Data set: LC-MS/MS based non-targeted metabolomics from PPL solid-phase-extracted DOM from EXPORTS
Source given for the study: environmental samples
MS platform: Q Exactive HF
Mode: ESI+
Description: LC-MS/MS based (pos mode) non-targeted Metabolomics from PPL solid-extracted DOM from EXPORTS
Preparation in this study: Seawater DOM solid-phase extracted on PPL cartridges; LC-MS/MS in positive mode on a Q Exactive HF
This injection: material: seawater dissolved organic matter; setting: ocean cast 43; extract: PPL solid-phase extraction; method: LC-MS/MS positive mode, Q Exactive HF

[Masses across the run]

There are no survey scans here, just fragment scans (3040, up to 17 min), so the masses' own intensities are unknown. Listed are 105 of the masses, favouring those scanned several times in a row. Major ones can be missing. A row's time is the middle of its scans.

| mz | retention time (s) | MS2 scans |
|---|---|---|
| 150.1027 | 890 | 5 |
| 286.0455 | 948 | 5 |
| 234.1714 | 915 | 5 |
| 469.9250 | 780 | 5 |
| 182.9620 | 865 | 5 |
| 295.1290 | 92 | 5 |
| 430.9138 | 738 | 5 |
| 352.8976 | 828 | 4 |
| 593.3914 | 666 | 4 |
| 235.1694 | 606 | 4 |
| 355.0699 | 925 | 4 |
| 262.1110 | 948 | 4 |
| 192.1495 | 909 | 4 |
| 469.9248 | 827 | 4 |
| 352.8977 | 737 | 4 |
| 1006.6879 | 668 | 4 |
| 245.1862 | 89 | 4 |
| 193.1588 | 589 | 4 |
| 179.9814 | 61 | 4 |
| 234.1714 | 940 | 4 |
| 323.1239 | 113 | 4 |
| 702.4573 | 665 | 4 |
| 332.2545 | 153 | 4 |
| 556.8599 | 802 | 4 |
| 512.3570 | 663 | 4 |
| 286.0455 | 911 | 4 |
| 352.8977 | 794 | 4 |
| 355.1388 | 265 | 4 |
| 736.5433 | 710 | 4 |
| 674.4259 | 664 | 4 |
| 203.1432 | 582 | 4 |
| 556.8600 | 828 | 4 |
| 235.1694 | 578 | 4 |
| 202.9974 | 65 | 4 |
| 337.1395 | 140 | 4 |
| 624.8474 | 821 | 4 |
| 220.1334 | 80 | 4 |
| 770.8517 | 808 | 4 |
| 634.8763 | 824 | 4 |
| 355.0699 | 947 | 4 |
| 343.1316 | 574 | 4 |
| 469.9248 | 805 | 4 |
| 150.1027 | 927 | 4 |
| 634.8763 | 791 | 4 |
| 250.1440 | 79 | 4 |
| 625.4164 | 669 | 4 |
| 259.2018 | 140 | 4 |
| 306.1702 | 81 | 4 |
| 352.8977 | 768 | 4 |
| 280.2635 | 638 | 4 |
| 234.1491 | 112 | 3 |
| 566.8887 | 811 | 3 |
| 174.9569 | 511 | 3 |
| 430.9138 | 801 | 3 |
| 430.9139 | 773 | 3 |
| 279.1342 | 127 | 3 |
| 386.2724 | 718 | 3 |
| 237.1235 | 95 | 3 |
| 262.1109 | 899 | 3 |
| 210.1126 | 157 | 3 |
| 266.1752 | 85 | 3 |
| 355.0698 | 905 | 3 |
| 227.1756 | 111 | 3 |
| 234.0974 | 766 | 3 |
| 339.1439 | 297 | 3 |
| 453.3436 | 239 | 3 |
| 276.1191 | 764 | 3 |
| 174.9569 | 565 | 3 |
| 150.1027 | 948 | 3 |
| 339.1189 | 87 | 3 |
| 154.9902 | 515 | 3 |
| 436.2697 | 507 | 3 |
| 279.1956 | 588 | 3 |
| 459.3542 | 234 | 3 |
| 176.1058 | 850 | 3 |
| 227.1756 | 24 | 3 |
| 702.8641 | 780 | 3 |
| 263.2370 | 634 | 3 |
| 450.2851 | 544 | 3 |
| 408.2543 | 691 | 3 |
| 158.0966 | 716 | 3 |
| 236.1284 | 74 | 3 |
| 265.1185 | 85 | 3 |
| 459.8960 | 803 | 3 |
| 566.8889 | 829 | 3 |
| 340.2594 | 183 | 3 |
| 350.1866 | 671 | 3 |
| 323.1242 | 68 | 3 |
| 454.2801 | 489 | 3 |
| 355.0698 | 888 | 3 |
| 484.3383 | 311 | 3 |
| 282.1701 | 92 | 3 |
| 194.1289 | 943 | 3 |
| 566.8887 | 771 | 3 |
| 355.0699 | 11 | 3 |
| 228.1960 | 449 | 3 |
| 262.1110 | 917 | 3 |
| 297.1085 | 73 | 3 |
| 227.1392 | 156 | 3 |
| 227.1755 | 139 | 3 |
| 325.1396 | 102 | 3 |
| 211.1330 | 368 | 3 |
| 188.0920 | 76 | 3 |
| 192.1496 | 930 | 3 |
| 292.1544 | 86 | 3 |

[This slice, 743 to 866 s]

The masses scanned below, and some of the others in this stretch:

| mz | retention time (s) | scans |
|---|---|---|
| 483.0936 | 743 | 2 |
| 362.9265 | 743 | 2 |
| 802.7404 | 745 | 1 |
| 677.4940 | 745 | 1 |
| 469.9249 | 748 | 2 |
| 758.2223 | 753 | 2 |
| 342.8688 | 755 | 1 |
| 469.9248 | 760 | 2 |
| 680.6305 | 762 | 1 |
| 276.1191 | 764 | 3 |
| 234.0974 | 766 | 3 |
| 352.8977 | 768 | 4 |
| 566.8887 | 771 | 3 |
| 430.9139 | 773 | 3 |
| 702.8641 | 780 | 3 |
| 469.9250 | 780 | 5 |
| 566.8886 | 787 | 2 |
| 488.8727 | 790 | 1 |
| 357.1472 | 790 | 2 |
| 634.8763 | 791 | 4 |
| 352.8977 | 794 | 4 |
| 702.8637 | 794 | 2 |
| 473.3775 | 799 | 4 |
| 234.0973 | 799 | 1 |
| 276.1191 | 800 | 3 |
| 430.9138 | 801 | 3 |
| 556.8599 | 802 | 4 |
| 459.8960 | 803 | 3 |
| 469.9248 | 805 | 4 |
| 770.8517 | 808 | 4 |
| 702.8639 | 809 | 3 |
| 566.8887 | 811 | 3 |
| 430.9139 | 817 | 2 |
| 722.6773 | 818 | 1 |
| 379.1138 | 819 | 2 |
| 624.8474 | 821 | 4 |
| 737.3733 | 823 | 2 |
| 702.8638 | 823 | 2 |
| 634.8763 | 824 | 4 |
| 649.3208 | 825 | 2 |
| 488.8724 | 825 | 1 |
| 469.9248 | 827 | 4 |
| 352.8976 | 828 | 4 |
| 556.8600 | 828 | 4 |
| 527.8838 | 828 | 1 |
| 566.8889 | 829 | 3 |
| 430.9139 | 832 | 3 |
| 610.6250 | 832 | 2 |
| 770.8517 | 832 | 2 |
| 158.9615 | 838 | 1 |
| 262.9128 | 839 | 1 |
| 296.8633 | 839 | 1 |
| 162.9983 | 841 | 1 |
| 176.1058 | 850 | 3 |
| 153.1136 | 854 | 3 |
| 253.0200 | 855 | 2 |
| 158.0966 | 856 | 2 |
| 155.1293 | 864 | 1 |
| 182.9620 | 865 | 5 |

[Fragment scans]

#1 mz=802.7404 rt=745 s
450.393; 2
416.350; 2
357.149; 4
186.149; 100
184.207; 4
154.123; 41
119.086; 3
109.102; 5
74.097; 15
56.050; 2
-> Small ions: 154.123 C9H16NO+, 109.102 C8H13+, 74.097 C4H12N+.

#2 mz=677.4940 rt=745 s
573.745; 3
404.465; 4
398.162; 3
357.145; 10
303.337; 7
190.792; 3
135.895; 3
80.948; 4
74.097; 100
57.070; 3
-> Formula candidates: C35H69N2O10+ 0.13. Small ions: 74.097 C4H12N+.

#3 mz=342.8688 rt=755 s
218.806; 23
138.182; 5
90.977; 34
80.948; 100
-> Likely inorganic or metal-containing ion.

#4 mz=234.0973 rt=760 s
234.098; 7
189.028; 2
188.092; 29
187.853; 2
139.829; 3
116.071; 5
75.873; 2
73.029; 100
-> Ion formula C9H16NO6+; adduct and structure open. Class: Carboxylic acids and derivatives.
Fragment ions: 73.029 C3H5O2+; 116.071 C5H10NO2+; 188.092 C8H14NO4+; 234.098 precursor
Structure candidates for C9H15NO6 [M+H]+, most likely first: 0.42 2-[bis(2-formyloxyethyl)amino]ethyl formate, O=COCCN(CCOC=O)CCOC=O; 0.05 3-[bis(2-formyloxyethyl)amino]propanoic acid, O=COCCN(CCOC=O)CCC(=O)O; 0.04 3-[bis(2-carboxyethyl)amino]propanoic acid, O=C(O)CCN(CCC(=O)O)CCC(=O)O; 0.49 none of these

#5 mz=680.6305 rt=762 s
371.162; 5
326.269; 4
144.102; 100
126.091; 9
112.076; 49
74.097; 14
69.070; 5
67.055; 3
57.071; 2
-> Formula candidates: C41H82N3O4+ 0.38. Small ions: 144.102 C7H14NO2+, 126.091 C7H12NO+, 112.076 C6H10NO+, 74.097 C4H12N+, 69.070 C5H9+.

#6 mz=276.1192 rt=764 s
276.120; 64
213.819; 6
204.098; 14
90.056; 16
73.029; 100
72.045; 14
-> Ion formula C10H18N3O6+; adduct and structure open.
Fragment ions: 72.045 C3H6NO+; 73.029 C3H5O2+; 90.056 C3H8NO2+; 204.098 C7H14N3O4+; 276.120 precursor

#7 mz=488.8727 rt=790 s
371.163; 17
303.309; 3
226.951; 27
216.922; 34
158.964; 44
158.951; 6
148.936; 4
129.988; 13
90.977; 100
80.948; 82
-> Likely inorganic or metal-containing ion.

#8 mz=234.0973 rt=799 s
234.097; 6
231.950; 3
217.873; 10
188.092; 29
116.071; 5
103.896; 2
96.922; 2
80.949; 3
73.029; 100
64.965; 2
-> Ion formula C9H16NO6+; adduct and structure open. Class: Carboxylic acids and derivatives.
Fragment ions: 73.029 C3H5O2+; 116.071 C5H10NO2+; 188.092 C8H14NO4+; 234.097 precursor
Structure candidates for C9H15NO6 [M+H]+, most likely first: 0.42 2-[bis(2-formyloxyethyl)amino]ethyl formate, O=COCCN(CCOC=O)CCOC=O; 0.05 3-[bis(2-formyloxyethyl)amino]propanoic acid, O=COCCN(CCOC=O)CCC(=O)O; 0.04 3-[bis(2-carboxyethyl)amino]propanoic acid, O=C(O)CCN(CCC(=O)O)CCC(=O)O; 0.49 none of these

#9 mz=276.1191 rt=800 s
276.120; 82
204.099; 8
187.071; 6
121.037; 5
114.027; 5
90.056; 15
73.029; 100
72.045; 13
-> Ion formula C10H18N3O6+; adduct and structure open.
Fragment ions: 72.045 C3H6NO+; 73.029 C3H5O2+; 90.056 C3H8NO2+; 187.071 C7H11N2O4+; 204.099 C7H14N3O4+; 276.120 precursor

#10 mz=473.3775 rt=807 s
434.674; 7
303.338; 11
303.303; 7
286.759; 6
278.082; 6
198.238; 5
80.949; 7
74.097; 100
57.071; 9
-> Formula candidates: C26H53N2O3S+ 0.09. Small ions: 74.097 C4H12N+.

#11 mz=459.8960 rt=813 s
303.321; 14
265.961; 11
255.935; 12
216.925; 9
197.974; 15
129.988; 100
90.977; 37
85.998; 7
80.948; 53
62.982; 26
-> Likely inorganic or metal-containing ion.

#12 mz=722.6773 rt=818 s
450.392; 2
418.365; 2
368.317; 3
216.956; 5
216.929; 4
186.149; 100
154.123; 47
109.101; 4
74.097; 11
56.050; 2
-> Formula candidates: C44H88N3O4+ 0.13. Small ions: 154.123 C9H16NO+, 74.097 C4H12N+.

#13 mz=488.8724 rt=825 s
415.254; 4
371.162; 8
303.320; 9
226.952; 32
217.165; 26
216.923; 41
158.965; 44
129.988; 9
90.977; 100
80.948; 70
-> Likely inorganic or metal-containing ion.

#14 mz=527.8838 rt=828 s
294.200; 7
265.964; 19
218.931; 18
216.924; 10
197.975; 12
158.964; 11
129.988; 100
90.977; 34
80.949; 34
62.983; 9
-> Likely inorganic or metal-containing ion.

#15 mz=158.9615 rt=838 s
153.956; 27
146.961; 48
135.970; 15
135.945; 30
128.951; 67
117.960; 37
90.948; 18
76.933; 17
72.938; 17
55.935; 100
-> Likely salt cluster ion.

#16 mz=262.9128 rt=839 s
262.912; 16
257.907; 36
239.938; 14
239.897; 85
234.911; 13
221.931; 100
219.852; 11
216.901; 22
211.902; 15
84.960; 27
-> Likely inorganic or metal-containing ion.

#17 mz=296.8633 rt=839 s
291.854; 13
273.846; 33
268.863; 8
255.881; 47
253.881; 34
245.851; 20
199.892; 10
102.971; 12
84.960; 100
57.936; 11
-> Likely inorganic or metal-containing ion.

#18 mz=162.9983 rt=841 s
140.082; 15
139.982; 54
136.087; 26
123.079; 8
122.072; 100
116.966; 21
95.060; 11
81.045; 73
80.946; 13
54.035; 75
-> Likely inorganic or metal-containing ion. A better scan would help confirm this.

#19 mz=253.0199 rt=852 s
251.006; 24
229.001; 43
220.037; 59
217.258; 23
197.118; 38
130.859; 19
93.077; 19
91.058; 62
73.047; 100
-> Likely siloxane background ion. A better scan would help confirm this.

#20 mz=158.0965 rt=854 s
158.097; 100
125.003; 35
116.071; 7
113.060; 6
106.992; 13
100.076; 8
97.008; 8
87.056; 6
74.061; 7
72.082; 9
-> No annotation.

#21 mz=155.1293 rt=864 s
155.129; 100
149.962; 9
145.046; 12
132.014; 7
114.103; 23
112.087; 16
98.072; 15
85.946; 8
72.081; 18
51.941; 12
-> Ion formula C7H15N4+; adduct and structure open.

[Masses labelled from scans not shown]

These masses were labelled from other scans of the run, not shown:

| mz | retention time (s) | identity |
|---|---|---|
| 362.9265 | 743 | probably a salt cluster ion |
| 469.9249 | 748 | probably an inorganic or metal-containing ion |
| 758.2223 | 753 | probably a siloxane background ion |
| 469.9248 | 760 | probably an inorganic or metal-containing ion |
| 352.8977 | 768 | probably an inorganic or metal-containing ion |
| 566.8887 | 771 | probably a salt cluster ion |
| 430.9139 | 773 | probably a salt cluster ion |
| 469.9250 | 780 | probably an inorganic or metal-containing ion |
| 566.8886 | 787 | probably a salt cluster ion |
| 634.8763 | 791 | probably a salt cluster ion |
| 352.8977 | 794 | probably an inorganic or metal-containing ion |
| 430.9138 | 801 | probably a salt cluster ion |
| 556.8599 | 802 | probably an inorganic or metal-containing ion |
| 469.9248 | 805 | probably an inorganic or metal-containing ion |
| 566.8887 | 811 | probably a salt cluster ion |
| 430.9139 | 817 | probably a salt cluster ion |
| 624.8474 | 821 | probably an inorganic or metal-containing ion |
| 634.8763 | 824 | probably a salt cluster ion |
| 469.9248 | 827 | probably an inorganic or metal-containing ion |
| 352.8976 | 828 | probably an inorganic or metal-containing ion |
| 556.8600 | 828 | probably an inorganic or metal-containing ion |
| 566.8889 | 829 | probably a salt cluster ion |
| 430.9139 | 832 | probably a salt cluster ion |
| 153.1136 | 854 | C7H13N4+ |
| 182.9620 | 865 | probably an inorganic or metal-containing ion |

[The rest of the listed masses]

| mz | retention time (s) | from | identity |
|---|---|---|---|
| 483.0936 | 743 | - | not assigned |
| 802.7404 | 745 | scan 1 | not assigned |
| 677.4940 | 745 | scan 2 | not assigned |
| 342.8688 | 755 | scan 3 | probably an inorganic or metal-containing ion |
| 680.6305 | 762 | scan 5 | not assigned |
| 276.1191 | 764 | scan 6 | C10H18N3O6+ |
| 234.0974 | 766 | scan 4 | C9H16NO6+ |
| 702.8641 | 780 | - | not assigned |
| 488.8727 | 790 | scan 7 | probably an inorganic or metal-containing ion |
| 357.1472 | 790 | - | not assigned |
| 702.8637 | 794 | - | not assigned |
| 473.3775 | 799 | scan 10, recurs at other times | not assigned (perhaps background, or a peak's tail) |
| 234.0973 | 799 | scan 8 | C9H16NO6+ |
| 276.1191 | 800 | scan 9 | C10H18N3O6+ |
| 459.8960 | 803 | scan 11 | probably an inorganic or metal-containing ion |
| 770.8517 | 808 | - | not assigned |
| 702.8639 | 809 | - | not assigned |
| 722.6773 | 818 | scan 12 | not assigned |
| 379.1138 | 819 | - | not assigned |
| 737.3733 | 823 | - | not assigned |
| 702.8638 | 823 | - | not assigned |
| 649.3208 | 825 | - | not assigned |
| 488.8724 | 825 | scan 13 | probably an inorganic or metal-containing ion |
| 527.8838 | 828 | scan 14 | probably an inorganic or metal-containing ion |
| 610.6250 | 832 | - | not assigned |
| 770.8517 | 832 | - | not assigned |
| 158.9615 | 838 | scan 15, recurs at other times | probably a salt cluster ion (perhaps background, or a peak's tail) |
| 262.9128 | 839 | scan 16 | probably an inorganic or metal-containing ion |
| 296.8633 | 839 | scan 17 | probably an inorganic or metal-containing ion |
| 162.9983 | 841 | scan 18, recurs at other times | probably an inorganic or metal-containing ion (perhaps background, or a peak's tail) |
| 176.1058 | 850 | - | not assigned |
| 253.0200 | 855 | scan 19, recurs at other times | probably a siloxane background ion (perhaps background, or a peak's tail) |
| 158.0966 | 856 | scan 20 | not assigned |
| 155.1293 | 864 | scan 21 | probably C7H15N4+ |